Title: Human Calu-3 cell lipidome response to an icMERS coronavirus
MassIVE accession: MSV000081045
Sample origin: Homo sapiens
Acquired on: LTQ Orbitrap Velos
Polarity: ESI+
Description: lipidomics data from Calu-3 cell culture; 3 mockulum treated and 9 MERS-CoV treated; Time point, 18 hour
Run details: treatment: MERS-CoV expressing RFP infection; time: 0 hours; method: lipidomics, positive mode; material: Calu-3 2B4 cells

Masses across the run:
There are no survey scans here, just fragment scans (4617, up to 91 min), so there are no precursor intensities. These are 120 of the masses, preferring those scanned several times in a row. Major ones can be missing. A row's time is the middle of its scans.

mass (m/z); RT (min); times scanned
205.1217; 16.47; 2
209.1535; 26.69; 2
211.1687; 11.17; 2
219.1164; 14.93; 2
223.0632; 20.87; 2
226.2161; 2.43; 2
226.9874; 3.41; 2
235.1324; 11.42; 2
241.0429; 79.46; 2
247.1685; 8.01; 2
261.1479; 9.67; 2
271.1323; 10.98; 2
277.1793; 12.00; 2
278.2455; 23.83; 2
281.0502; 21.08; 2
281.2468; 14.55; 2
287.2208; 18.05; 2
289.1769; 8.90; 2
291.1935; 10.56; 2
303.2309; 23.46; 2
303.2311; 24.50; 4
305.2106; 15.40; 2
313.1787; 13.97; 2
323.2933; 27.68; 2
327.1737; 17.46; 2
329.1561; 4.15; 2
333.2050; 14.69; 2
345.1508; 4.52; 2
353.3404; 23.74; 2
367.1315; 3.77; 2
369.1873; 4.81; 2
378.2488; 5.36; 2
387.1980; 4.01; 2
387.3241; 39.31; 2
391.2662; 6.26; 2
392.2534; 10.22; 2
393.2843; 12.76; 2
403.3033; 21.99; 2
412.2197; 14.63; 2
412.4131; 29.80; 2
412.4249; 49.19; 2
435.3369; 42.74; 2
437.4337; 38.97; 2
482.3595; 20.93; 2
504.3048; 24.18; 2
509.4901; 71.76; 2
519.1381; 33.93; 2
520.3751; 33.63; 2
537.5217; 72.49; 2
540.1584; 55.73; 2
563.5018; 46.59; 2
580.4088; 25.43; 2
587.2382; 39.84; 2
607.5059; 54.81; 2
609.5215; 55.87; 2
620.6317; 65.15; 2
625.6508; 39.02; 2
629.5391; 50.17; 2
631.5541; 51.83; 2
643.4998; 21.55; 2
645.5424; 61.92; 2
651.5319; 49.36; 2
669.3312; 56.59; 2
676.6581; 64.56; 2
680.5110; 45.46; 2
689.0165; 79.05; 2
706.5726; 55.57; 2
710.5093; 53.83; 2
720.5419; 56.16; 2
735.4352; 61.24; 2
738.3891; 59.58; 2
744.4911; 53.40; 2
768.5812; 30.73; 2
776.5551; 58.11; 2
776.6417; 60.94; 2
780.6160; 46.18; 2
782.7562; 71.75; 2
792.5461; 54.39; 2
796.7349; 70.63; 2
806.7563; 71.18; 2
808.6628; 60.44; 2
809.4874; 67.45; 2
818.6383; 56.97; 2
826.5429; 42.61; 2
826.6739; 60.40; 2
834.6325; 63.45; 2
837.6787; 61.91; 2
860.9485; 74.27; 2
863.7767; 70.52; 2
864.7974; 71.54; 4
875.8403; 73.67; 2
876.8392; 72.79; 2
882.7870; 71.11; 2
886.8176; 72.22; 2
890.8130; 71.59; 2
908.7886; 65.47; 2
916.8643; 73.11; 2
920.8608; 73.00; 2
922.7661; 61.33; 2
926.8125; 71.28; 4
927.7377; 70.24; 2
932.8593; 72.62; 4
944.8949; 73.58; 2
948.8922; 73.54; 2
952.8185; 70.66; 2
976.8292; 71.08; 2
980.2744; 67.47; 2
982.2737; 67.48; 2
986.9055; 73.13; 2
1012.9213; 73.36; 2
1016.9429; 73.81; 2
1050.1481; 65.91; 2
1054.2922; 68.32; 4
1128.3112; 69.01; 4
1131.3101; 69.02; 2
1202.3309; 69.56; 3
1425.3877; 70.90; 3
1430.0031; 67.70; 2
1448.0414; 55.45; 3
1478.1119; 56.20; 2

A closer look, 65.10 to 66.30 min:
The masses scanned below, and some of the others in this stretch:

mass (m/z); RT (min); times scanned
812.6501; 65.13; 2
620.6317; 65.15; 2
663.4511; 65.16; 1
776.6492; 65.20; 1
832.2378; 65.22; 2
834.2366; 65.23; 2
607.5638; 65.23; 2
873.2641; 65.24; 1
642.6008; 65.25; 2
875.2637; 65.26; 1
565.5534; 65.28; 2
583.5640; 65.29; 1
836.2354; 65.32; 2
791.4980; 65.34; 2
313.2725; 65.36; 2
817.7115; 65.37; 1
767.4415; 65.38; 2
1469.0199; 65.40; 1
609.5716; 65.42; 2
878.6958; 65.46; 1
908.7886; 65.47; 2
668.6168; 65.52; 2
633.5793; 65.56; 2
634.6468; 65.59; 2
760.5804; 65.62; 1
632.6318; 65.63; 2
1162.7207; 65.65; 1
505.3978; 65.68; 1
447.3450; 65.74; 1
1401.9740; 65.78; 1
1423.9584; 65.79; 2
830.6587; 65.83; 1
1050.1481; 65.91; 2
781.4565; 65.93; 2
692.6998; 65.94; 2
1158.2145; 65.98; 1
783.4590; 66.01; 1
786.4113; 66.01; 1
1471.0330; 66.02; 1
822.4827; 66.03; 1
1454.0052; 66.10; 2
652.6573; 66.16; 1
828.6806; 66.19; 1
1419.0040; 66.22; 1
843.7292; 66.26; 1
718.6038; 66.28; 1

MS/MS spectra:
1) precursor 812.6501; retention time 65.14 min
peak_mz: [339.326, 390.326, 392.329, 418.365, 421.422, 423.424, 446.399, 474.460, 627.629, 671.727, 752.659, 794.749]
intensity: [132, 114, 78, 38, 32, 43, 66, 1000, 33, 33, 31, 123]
Composition C47H91NO7P+; not identified further. This scan alone may not settle the call.

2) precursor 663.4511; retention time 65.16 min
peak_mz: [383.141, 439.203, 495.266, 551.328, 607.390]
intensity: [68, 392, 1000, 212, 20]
[M+H]+, C42H63O4P, CC(C)(C)c1ccc(OP(=O)(Oc2ccc(C(C)(C)C)cc2C(C)(C)C)Oc2ccc(C(C)(C)C)cc2C(C)(C)C)c(C(C)(C)C)c1, Tris(2,4-di-tert-butylphenyl)phosphate [level 2]. Compound class: Organic phosphoric acids and derivatives.
Annotated peaks:
- 607.390 C38H56O4P+ loss of C4H8
- 551.328 C34H48O4P+ loss of C8H16
- 495.266 C30H40O4P+ loss of C12H24
- 439.203 C26H32O4P+
- 383.141 C22H24O4P+

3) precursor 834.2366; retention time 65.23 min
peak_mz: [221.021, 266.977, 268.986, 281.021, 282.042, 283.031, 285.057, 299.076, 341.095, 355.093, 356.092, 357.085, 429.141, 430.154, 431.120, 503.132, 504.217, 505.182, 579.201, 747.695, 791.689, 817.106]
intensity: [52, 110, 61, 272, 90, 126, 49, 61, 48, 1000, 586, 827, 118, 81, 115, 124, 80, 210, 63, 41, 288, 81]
Likely siloxane background ion. This scan alone may not settle the call.

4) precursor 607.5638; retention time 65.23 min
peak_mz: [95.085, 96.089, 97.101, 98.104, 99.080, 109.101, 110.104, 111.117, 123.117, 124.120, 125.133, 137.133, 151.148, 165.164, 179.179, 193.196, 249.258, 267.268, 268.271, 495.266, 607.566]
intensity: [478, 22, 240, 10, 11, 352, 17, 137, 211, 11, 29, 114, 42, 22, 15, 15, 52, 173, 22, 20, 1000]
Composition C39H75O4+; not identified further. Class: Glycerolipids.
Annotated peaks:
- 607.566 C39H75O4+ (precursor)
- 267.268 C18H35O+
- 249.258 C18H33+
- 165.164 C12H21+
- 151.148 C11H19+
- 137.133 C10H17+
- 125.133 C9H17+
- 123.117 C9H15+
- 111.117 C8H15+
- 109.101 C8H13+
- 97.101 C7H13+
- 95.085 C7H11+

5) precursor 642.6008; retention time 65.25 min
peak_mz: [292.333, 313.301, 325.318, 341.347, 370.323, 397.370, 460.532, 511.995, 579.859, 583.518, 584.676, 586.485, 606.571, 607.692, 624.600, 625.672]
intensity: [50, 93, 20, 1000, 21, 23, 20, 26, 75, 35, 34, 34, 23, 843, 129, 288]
Best ion formula, uncertain: C39H80NO5+. This scan alone may not settle the call.

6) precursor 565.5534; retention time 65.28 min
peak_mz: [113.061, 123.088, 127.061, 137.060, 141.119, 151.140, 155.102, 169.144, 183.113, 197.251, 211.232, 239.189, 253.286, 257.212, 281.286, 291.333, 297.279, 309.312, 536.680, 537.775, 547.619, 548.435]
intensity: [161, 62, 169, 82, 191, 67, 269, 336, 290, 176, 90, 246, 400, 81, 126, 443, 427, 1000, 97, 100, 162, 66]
Best ion formula, uncertain: C37H73O3+. Another ion of the same compound would help confirm this. Some main peaks are unassigned, so the spectrum may be mixed.

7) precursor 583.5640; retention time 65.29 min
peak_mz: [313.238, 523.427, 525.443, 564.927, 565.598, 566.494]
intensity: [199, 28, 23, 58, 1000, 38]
Best ion formula, uncertain: C37H75O4+. This scan alone may not settle the call.

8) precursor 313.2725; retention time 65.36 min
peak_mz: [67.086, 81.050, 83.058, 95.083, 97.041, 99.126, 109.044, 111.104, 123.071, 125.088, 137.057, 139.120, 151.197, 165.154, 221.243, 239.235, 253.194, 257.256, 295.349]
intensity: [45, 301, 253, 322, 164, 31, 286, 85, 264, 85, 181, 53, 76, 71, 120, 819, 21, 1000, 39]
Best ion formula, uncertain: C19H37O3+. This scan alone may not settle the call. Some main peaks are unassigned, so the spectrum may be mixed.

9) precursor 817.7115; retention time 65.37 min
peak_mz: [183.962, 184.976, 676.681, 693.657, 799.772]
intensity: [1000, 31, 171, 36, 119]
Best ion formula, uncertain: C47H98N2O6P+. This scan alone may not settle the call. Some main peaks are unassigned, so the spectrum may be mixed.

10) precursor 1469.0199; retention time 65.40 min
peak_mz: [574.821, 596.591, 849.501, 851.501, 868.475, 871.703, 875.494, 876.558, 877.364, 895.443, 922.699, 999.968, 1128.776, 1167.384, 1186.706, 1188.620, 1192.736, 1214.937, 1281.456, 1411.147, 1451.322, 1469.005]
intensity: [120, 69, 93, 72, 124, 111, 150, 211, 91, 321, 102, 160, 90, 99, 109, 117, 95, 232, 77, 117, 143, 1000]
Best ion formula, uncertain: C81H148NO17P2+. This scan alone may not settle the call. Some main peaks are unassigned, so the spectrum may be mixed.

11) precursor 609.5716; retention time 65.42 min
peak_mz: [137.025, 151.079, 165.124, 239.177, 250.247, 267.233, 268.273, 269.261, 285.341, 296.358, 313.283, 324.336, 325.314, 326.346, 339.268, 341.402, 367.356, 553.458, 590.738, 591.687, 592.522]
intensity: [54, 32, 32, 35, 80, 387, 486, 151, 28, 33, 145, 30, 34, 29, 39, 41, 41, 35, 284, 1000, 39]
Best ion formula, uncertain: C39H75O4+. What was isolated is the M+2 isotope of that ion.

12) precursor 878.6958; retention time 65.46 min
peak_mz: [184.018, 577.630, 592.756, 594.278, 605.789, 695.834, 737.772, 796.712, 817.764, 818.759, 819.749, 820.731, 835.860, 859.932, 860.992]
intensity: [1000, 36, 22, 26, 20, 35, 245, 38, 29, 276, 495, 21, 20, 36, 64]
Best ion formula, uncertain: C52H97NO7P+. This scan alone may not settle the call. Some main peaks are unassigned, so the spectrum may be mixed.

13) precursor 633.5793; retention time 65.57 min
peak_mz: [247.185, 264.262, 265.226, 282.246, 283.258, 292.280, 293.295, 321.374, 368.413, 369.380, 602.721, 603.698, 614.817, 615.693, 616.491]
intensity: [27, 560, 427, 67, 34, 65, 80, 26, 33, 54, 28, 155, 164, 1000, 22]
Best ion formula, uncertain: C41H77O4+. This scan alone may not settle the call. Some main peaks are unassigned, so the spectrum may be mixed.

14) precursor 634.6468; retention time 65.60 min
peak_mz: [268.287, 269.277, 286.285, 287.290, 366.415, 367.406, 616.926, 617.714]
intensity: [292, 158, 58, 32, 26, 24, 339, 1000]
Composition C42H84NO2+; not identified further. This scan alone may not settle the call. Some main peaks are unassigned, so the spectrum may be mixed.

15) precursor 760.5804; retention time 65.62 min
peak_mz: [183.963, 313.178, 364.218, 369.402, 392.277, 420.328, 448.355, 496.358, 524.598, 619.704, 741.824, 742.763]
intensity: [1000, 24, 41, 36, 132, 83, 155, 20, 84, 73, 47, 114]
Composition C42H83NO8P+; not identified further. This scan alone may not settle the call.

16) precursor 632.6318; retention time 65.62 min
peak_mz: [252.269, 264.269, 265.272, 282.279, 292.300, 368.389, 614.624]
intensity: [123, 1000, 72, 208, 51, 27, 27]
Level 3: Cer 18:1;O2/24:0 | C42H83NO3 | [M+H-H2O]+.
Annotated peaks:
- 292.300 C20H38N+
- 282.279 C18H36NO+
- 264.269 C18H34N+
- 252.269 C17H34N+

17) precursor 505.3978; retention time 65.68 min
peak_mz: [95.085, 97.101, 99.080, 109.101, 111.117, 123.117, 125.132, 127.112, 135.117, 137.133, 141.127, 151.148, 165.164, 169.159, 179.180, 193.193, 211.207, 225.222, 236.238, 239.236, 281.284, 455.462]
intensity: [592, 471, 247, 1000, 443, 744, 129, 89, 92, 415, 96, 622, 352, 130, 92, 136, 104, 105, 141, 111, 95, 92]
Formula candidates: C30H53N2O4+, score 0.79. The first would be C30H52N2O4 as [M+H]+. Assuming C30H53N2O4+: fragments: 281.284 C19H37O+, 239.236 C16H31O+, 236.238 C16H30N+, 225.222 C15H29O+, 179.180 C13H23+, 169.159 C11H21O+, 165.164 C12H21+, 151.148 C11H19+, 141.127 C9H17O+, 137.133 C10H17+, 135.117 C10H15+, 127.112 C8H15O+, 125.132 C9H17+, 123.117 C9H15+, 111.117 C8H15+, 109.101 C8H13+, 99.080 C6H11O+, 97.101 C7H13+, 95.085 C7H11+.

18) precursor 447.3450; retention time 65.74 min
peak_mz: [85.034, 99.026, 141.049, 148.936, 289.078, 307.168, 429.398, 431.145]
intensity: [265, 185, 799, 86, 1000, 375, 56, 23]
Best ion formula, uncertain: C28H47O4+. This scan alone may not settle the call. Some main peaks are unassigned, so the spectrum may be mixed.

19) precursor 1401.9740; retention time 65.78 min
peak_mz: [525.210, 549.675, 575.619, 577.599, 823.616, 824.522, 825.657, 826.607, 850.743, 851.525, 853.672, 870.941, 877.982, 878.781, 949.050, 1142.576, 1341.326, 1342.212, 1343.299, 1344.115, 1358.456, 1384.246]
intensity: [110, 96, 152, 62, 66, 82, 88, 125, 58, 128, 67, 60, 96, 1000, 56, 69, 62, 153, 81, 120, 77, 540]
Best ion formula, uncertain: C77H143O17P2+. Another ion of the same compound would help confirm this. Some main peaks are unassigned, so the spectrum may be mixed.

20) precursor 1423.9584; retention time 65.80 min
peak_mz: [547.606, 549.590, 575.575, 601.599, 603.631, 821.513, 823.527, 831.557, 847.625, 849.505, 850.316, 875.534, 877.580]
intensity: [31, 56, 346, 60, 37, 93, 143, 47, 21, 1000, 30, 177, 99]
Best ion formula, uncertain: C77H142NaO17P2+. This scan alone may not settle the call. Some main peaks are unassigned, so the spectrum may be mixed.

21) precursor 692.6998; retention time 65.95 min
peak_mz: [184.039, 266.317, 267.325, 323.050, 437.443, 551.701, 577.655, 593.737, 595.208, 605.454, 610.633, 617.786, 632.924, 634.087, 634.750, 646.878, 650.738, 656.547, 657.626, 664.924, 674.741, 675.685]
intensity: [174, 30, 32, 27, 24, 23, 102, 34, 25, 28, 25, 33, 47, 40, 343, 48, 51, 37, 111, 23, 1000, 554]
Likely inorganic or metal-containing ion.

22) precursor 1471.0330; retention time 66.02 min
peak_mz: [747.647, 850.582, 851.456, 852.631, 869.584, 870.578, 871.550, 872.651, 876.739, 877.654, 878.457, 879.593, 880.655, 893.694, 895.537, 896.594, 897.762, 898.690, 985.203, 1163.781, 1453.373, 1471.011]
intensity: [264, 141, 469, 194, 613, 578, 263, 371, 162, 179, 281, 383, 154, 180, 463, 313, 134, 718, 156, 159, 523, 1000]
Best ion formula, uncertain: C81H150NO17P2+. Some main peaks are unassigned, so the spectrum may be mixed.

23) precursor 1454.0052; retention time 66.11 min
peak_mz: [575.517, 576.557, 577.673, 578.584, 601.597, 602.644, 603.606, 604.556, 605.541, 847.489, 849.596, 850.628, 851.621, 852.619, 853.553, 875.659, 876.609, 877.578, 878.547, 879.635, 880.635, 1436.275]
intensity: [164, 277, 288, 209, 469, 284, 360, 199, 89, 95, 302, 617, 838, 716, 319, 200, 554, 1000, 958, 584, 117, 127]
Best ion formula, uncertain: C81H147O17P2+. Another ion of the same compound would help confirm this. Some main peaks are unassigned, so the spectrum may be mixed.

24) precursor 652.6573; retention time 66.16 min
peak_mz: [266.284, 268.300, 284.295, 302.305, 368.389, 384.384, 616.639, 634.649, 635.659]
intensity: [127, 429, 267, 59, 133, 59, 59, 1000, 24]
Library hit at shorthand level: Cer 42:0;O2 | C42H85NO3 | [M+H]+. Sum composition; the individual chains are not resolved. Compound class: ceramide.
Annotated peaks:
- 634.649 C42H84NO2+ loss of H2O
- 616.639 C42H82NO+ loss of 2 H2O
- 368.389 C24H50NO+
- 302.305 C18H40NO2+
- 284.295 C18H38NO+
- 268.300 C18H38N+
- 266.284 C18H36N+

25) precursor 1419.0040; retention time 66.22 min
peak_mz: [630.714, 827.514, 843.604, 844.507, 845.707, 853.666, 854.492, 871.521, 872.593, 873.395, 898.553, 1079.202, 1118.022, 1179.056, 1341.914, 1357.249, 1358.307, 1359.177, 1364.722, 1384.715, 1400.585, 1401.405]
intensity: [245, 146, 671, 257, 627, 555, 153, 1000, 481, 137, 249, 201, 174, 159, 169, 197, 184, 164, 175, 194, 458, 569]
Best ion formula, uncertain: C77H146NO17P2+. This scan alone may not settle the call. Some main peaks are unassigned, so the spectrum may be mixed.

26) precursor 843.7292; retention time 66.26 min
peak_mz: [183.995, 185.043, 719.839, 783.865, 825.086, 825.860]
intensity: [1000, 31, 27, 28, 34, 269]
Best ion formula, uncertain: C49H100N2O6P+. This scan alone may not settle the call.

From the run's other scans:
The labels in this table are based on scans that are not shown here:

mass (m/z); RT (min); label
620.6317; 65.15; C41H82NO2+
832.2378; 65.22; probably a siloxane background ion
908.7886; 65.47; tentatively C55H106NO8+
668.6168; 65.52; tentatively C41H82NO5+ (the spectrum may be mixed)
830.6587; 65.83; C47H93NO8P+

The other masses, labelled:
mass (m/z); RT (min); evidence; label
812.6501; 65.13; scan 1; probably C47H91NO7P+
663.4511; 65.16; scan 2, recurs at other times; putatively Tris(2,4-di-tert-butylphenyl)phosphate, C42H63O4P [M+H]+, usually a lab contaminant (perhaps background, or a peak's tail)
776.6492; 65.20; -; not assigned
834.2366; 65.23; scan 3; probably a siloxane background ion
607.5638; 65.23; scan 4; C39H75O4+
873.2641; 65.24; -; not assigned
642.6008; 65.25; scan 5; tentatively C39H80NO5+
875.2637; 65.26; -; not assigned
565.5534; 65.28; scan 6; tentatively C37H73O3+ (the spectrum may be mixed)
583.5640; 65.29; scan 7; tentatively C37H75O4+
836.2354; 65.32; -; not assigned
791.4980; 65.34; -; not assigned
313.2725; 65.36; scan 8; tentatively C19H37O3+ (the spectrum may be mixed)
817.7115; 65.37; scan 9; tentatively C47H98N2O6P+ (the spectrum may be mixed)
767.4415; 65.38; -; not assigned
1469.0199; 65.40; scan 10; tentatively C81H148NO17P2+ (the spectrum may be mixed)
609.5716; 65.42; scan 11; perhaps an isotope peak of C39H75O4+
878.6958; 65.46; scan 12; tentatively C52H97NO7P+ (the spectrum may be mixed)
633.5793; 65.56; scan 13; tentatively C41H77O4+ (the spectrum may be mixed)
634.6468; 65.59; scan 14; probably C42H84NO2+ (the spectrum may be mixed)
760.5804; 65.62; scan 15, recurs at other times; probably C42H83NO8P+ (perhaps background, or a peak's tail)
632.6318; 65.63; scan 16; Cer 18:1;O2/24:0, C42H83NO3 [M+H-H2O]+
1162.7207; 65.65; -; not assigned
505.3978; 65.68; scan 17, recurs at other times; not assigned (perhaps background, or a peak's tail)
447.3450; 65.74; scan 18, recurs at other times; tentatively C28H47O4+ (the spectrum may be mixed) (perhaps background, or a peak's tail)
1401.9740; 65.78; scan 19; tentatively C77H143O17P2+ (the spectrum may be mixed)
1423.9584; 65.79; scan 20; tentatively C77H142NaO17P2+ (the spectrum may be mixed)
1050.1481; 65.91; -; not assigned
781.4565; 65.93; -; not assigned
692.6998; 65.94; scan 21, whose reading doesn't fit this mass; not assigned
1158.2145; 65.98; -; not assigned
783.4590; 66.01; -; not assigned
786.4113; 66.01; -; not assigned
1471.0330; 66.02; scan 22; tentatively C81H150NO17P2+ (the spectrum may be mixed)
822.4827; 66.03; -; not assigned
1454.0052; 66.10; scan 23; tentatively C81H147O17P2+ (the spectrum may be mixed)
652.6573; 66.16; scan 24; putatively Cer 42:0;O2, C42H85NO3 [M+H]+
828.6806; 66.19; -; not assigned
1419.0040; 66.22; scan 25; tentatively C77H146NO17P2+ (the spectrum may be mixed)
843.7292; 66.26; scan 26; tentatively C49H100N2O6P+
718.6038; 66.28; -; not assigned